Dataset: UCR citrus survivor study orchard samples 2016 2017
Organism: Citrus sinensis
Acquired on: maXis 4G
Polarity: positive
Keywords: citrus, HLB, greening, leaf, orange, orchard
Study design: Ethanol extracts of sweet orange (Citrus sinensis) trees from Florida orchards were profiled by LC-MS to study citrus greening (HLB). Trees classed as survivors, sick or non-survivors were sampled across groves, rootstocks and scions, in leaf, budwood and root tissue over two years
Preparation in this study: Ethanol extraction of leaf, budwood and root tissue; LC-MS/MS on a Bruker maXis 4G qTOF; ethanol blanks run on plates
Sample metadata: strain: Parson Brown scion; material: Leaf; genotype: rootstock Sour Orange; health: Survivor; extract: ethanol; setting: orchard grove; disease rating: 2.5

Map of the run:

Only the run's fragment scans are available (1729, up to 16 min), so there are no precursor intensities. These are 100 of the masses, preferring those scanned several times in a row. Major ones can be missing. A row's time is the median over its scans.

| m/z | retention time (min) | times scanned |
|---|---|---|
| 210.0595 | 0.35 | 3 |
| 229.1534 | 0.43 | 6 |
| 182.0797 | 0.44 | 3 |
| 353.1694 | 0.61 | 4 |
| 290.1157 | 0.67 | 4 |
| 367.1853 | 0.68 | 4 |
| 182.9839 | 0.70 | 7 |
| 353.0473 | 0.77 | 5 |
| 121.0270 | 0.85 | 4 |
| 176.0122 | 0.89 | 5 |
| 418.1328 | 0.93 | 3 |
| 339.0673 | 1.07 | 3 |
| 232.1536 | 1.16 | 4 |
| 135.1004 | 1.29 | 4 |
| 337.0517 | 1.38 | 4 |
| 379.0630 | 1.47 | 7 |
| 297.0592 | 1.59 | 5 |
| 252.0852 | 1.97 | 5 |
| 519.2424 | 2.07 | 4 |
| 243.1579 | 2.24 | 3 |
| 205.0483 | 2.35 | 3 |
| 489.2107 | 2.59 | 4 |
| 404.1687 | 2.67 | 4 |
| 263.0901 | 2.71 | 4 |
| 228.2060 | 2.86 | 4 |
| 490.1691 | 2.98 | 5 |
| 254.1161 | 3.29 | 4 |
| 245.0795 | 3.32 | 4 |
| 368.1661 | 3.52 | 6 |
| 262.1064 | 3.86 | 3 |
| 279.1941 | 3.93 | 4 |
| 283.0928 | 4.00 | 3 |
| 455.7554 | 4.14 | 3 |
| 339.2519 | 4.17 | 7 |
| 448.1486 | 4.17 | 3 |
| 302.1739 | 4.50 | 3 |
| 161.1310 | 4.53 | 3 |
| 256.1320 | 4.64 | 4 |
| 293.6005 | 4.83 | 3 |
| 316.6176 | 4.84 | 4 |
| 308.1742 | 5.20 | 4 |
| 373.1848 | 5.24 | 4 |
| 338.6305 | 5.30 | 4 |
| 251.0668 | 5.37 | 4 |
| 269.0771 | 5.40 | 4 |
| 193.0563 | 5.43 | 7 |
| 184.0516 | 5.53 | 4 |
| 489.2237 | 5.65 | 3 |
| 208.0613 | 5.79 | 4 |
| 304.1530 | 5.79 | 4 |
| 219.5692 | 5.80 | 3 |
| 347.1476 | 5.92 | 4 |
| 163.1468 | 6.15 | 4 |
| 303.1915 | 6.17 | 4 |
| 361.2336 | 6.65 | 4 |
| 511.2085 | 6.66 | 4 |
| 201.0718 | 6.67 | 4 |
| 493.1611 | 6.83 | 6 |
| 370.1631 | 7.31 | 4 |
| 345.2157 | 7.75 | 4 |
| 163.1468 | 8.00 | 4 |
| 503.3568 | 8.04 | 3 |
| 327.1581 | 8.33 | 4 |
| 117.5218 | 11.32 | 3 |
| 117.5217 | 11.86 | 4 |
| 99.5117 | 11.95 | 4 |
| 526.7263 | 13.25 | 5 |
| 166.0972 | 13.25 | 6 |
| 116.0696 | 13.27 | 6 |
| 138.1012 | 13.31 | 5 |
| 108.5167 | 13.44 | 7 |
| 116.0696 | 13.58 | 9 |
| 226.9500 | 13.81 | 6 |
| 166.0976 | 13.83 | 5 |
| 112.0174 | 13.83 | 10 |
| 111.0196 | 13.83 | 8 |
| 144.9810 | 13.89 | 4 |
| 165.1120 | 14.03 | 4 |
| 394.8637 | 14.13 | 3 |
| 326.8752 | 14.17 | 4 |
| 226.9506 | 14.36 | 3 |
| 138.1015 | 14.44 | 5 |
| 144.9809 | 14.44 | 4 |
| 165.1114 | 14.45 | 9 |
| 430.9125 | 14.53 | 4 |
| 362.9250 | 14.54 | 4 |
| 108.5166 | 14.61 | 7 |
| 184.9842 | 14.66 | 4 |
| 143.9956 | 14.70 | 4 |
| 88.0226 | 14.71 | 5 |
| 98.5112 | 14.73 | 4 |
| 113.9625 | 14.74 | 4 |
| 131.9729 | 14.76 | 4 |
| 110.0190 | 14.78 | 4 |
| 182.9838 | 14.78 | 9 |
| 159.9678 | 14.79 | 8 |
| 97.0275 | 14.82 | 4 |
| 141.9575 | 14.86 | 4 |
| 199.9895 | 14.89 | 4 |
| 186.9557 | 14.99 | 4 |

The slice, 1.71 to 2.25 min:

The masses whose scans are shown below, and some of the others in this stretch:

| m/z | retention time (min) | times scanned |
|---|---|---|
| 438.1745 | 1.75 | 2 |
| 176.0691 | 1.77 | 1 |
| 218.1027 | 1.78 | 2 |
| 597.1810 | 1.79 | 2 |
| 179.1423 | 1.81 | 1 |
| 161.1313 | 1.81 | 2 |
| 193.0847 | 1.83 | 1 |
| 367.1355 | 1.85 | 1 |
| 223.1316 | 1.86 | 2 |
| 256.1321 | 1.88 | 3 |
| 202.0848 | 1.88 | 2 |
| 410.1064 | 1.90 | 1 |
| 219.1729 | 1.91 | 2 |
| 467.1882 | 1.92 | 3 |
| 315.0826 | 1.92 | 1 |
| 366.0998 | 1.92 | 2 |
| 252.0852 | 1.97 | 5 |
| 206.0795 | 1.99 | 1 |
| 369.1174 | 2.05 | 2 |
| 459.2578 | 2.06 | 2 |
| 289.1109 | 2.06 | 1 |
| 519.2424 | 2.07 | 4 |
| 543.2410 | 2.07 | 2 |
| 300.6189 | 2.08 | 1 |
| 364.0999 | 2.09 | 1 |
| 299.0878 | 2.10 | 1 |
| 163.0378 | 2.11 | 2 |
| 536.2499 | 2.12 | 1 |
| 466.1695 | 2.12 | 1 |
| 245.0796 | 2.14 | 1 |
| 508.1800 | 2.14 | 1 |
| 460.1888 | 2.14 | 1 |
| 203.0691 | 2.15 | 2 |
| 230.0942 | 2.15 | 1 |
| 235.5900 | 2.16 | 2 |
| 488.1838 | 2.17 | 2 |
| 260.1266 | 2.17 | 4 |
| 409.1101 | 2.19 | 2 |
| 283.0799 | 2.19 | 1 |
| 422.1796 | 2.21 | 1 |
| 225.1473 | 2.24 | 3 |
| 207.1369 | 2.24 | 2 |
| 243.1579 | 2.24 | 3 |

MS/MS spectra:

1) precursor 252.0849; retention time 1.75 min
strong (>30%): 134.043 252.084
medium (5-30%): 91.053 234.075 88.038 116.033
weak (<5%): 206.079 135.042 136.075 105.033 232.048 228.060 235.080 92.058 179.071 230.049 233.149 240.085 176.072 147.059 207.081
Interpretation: C12H13NO5, seen as [M+H]+. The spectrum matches Phenylacetylaspartic acid, O=C(O)CC(NC(=O)Cc1ccccc1)C(=O)O (MSI level 2). Belongs to Organic acids and derivatives > Carboxylic acids and derivatives.
Annotated peaks:
88.038 C3H6NO2+
91.053 C7H7+ benzyl/tropylium
116.033 C4H6NO3+
134.043 C4H8NO4+
136.075 C8H10NO+
206.079 C11H12NO3+
234.075 C12H12NO4+
252.084 C12H14NO5+ precursor

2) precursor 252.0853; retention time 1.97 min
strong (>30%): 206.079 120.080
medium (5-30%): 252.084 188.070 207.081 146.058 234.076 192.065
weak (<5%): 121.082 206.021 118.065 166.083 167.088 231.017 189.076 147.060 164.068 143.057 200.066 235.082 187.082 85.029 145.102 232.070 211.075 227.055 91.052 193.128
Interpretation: [M+H]+ of C12H13NO5, probably n-carboxyacetyl-d-phenylalanine, O=C(O)CC(=O)NC(Cc1ccccc1)C(=O)O. Confidence 0.73. Likely class: Carboxylic acids and derivatives.
Candidates for C12H13NO5 [M+H]+, with the chance of each:
n-carboxyacetyl-d-phenylalanine, O=C(O)CC(=O)NC(Cc1ccccc1)C(=O)O: 0.73
other: 0.27
Annotated peaks:
120.080 C8H10N+ phenylalanine immonium
146.058 C9H8NO+
188.070 C11H10NO2+
192.065 C10H10NO3+
206.079 C11H12NO3+
234.076 C12H12NO4+
252.084 C12H14NO5+ precursor

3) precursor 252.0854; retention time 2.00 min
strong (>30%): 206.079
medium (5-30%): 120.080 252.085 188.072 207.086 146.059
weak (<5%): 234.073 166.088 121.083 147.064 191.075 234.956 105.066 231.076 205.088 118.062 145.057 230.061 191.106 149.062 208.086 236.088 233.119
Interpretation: [M+H]+ of C12H13NO5, probably n-carboxyacetyl-d-phenylalanine, O=C(O)CC(=O)NC(Cc1ccccc1)C(=O)O. Confidence 0.73. Likely class: Carboxylic acids and derivatives.
Candidates for C12H13NO5 [M+H]+, with the chance of each:
n-carboxyacetyl-d-phenylalanine, O=C(O)CC(=O)NC(Cc1ccccc1)C(=O)O: 0.73
other: 0.27
Annotated peaks:
120.080 C8H10N+ phenylalanine immonium
146.059 C9H8NO+
206.079 C11H12NO3+
234.073 C12H12NO4+
252.085 C12H14NO5+ precursor

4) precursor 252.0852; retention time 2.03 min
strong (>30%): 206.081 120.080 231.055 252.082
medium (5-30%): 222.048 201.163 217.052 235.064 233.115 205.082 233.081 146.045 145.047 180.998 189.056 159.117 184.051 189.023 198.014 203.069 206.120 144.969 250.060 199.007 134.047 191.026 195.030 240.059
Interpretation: Ion formula C12H14NO5+; adduct and structure open. A better scan would help confirm this.

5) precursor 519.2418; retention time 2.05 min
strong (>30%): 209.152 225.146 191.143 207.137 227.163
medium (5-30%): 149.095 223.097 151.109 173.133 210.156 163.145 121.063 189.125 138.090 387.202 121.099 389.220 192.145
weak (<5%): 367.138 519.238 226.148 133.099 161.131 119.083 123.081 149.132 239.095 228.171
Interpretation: Best ion formula, uncertain: C24H39O12+. A better scan would help confirm this. Confidence 0.81.
Annotated peaks:
121.063 C8H9O+
121.099 C9H13+
149.095 C10H13O+
151.109 C10H15O+
163.145 C12H19+
189.125 C13H17O+
191.143 C13H19O+
207.137 C13H19O2+
209.152 C13H21O2+
225.146 C13H21O3+
227.163 C13H23O3+
519.238 C24H39O12+ precursor

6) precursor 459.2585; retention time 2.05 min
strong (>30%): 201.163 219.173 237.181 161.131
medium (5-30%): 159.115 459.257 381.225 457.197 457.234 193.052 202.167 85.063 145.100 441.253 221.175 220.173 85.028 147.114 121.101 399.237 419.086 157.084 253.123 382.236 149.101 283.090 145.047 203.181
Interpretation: Best ion formula, uncertain: C23H39O9+. Confidence 0.80.
Annotated peaks:
85.028 C4H5O2+
85.063 C5H9O+
121.101 C9H13+
145.047 C6H9O4+
145.100 C11H13+
157.084 C8H13O3+
159.115 C12H15+
161.131 C12H17+
201.163 C15H21+
219.173 C15H23O+
237.181 C15H25O2+
381.225 C21H33O6+
399.237 C21H35O7+
459.257 C23H39O9+ precursor

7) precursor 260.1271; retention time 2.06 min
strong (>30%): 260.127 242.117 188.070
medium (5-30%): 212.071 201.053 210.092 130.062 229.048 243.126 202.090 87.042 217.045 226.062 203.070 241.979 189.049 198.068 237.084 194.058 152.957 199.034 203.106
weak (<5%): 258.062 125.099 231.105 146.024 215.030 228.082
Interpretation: C15H18NO3+; most likely C15H17NO3 as [M+H]+. No structure assigned. Confidence 0.77.
Candidates for C15H17NO3 [M+H]+, with the chance of each:
Platydesmine, COc1c2c(nc3ccccc13)OC(C(C)(C)O)C2: 0.19
Ribalinine, Cn1c2c(c(=O)c3ccccc31)CC(O)C(C)(C)O2: 0.04
other: 0.77
Annotated peaks:
188.070 C11H10NO2+
194.058 C13H8NO+
201.053 C12H9O3+
203.070 C12H11O3+
203.106 C13H15O2+
242.117 C15H16NO2+
260.127 C15H18NO3+ precursor

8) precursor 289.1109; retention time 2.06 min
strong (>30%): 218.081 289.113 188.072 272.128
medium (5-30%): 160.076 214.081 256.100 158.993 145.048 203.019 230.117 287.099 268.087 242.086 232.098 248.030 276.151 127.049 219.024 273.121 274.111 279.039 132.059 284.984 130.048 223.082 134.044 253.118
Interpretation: No confident match or formula.

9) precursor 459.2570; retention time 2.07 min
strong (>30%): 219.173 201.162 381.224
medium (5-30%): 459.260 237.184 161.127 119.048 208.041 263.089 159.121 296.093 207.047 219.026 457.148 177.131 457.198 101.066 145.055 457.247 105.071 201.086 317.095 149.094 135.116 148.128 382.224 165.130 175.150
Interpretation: Best ion formula, uncertain: C23H39O9+. A better scan would help confirm this.

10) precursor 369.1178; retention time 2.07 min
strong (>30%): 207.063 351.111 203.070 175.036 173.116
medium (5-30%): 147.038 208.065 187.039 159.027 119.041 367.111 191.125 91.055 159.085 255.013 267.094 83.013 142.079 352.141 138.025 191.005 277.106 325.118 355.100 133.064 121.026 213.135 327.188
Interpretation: C17H21O9+; most likely C17H20O9 as [M+H]+. No structure assigned. Confidence 0.71.
Annotated peaks:
83.013 C4H3O2+
91.055 C7H7+
121.026 C7H5O2+
133.064 C9H9O+
159.027 C6H7O5+
173.116 C9H17O3+
175.036 C10H7O3+
203.070 C12H11O3+
207.063 C11H11O4+
255.013 C10H7O8+
277.106 C15H17O5+
355.100 C16H19O9+

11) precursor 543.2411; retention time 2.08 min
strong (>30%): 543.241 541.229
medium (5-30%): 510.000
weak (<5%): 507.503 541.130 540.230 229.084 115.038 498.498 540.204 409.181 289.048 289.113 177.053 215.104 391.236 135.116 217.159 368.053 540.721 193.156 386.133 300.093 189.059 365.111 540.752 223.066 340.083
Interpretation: Best ion formula, uncertain: C24H40NaO12+. Another ion of the same compound would help confirm this.

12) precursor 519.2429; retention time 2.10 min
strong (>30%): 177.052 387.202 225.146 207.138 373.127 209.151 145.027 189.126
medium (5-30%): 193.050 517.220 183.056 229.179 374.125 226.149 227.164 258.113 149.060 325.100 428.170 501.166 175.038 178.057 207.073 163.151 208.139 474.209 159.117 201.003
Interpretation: Best ion formula, uncertain: C24H39O12+. Confidence 0.66.
Annotated peaks:
145.027 C9H5O2+
149.060 C9H9O2+
159.117 C12H15+
175.038 C10H7O3+
177.052 C10H9O3+
189.126 C13H17O+
201.003 C7H5O7+
207.138 C13H19O2+
209.151 C13H21O2+
225.146 C13H21O3+
227.164 C13H23O3+
229.179 C13H25O3+

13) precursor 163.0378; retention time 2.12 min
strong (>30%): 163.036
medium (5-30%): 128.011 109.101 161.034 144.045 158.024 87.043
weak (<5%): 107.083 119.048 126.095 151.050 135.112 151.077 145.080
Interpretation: Small ions: 87.043 C4H7O2+.

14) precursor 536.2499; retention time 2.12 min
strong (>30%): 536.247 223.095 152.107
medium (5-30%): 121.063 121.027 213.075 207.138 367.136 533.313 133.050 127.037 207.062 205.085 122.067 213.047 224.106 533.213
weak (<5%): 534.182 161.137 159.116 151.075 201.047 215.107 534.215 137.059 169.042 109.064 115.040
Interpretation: Small ions: 161.137 C6H17N4O+, 159.116 C12H15+, 152.107 C9H14NO+. Candidate ion formulas, none certain: C27H38NO10+, score 0.24.

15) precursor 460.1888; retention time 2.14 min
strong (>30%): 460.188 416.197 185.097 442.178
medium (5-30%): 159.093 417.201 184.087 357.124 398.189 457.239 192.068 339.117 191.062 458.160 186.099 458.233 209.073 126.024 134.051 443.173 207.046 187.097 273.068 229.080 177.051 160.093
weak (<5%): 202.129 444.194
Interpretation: Precursor loses CO2 to 416.197. Candidate ion formulas, none certain: C23H30N3O5S+, score 0.33.

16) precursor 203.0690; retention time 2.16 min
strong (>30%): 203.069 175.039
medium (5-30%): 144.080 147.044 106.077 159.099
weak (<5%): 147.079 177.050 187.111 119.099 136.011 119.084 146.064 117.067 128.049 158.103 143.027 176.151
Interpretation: C12H11O3+; most likely C12H10O3 as [M+H]+. No structure assigned. Confidence 0.89. Likely class: Coumarins and derivatives. A better scan would help confirm this.
Candidates for C12H10O3 [M+H]+, with the chance of each:
7-hydroxy-8-prop-2-enylchromen-2-one, C=CCc1c(O)ccc2ccc(=O)oc12: 0.31
8-methyl-8,9-dihydrofuro[2,3-h]chromen-2-one, CC1Cc2c(ccc3ccc(=O)oc23)O1: 0.06
6-hydroxy-5-prop-2-enylchromen-4-one, C=CCc1c(O)ccc2occc(=O)c12: 0.04
6-hydroxy-5-prop-2-enylchromen-2-one, C=CCc1c(O)ccc2oc(=O)ccc12: 0.04
7-allyloxycoumarin, C=CCOc1ccc2ccc(=O)oc2c1: 0.04
other: 0.51
Annotated peaks:
119.084 C9H11+
147.044 C9H7O2+
147.079 C10H11O+
175.039 C10H7O3+
203.069 C12H11O3+ precursor

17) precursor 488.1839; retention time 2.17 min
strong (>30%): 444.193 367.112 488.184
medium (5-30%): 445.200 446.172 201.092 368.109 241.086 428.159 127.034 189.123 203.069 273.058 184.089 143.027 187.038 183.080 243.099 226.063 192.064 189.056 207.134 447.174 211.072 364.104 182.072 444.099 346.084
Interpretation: Precursor loses C2H2O to 446.172, CO2 to 444.193, C2H4O2 to 428.159.

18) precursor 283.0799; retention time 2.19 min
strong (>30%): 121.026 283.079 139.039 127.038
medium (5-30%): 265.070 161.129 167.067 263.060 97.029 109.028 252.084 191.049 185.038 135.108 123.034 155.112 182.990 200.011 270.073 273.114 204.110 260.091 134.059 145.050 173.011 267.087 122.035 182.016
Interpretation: Best ion formula, uncertain: C13H15O7+.

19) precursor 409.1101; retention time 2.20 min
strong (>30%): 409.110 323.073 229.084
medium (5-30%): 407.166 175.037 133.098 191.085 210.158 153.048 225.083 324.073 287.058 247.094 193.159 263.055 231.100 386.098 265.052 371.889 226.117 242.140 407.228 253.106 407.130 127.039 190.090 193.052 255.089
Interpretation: Best ion formula, uncertain: C17H22NaO10+. A better scan would help confirm this.

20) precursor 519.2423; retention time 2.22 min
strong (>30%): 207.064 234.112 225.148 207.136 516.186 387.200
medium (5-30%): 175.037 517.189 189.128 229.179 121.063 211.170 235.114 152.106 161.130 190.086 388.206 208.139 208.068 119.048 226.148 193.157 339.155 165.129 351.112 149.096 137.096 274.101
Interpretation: Best ion formula, uncertain: C24H39O12+. Confidence 0.84.
Annotated peaks:
119.048 C8H7O+
121.063 C8H9O+
137.096 C9H13O+
149.096 C10H13O+
175.037 C10H7O3+
193.157 C13H21O+
207.064 C11H11O4+
207.136 C13H19O2+
225.148 C13H21O3+
229.179 C13H25O3+
339.155 C21H23O4+
387.200 C19H31O8+

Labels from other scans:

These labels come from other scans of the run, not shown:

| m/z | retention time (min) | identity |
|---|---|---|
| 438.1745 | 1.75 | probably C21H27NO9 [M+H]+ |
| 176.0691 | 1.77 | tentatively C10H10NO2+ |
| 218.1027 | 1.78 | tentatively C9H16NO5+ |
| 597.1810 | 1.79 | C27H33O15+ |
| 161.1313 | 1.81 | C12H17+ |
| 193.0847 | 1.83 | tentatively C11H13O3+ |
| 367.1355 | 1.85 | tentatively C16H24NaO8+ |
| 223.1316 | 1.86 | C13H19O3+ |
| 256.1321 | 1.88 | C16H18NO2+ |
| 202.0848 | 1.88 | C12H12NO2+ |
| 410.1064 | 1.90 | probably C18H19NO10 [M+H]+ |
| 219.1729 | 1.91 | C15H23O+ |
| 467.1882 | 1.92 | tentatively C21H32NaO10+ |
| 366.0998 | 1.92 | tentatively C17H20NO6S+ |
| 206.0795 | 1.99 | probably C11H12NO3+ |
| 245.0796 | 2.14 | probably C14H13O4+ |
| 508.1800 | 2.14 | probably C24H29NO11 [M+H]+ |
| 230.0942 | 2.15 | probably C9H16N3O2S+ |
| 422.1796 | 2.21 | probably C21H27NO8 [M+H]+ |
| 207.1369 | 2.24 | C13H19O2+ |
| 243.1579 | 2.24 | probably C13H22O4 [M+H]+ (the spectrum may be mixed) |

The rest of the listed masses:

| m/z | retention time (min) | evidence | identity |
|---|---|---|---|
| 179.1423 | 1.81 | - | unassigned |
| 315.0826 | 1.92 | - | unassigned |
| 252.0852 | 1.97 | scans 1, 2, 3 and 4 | putatively Phenylacetylaspartic acid, C12H13NO5 [M+H]+ |
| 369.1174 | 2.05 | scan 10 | probably C17H20O9 [M+H]+ |
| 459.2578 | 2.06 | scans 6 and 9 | tentatively C23H39O9+ |
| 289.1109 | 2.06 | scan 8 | unassigned |
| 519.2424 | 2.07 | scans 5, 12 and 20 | tentatively C24H39O12+ |
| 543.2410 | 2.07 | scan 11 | tentatively C24H40NaO12+ |
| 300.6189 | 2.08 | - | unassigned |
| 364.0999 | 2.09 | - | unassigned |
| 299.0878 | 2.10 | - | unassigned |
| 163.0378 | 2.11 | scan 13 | unassigned |
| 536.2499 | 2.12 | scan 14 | unassigned |
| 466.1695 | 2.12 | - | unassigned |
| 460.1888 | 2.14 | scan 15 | unassigned |
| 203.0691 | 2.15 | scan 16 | probably C12H10O3 [M+H]+ |
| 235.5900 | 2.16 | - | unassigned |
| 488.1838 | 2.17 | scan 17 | unassigned |
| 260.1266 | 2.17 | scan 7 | probably C15H17NO3 [M+H]+ |
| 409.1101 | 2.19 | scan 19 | tentatively C17H22NaO10+ |
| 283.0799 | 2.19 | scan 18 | tentatively C13H15O7+ |
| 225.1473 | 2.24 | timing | probably [M+H-H2O]+ of the molecule that gives 243.1579 (C13H22O4) |

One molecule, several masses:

- At 2.24 min, 2 masses probably come from one molecule, C13H22O4: 243.1579 [M+H]+ and 225.1473 [M+H-H2O]+.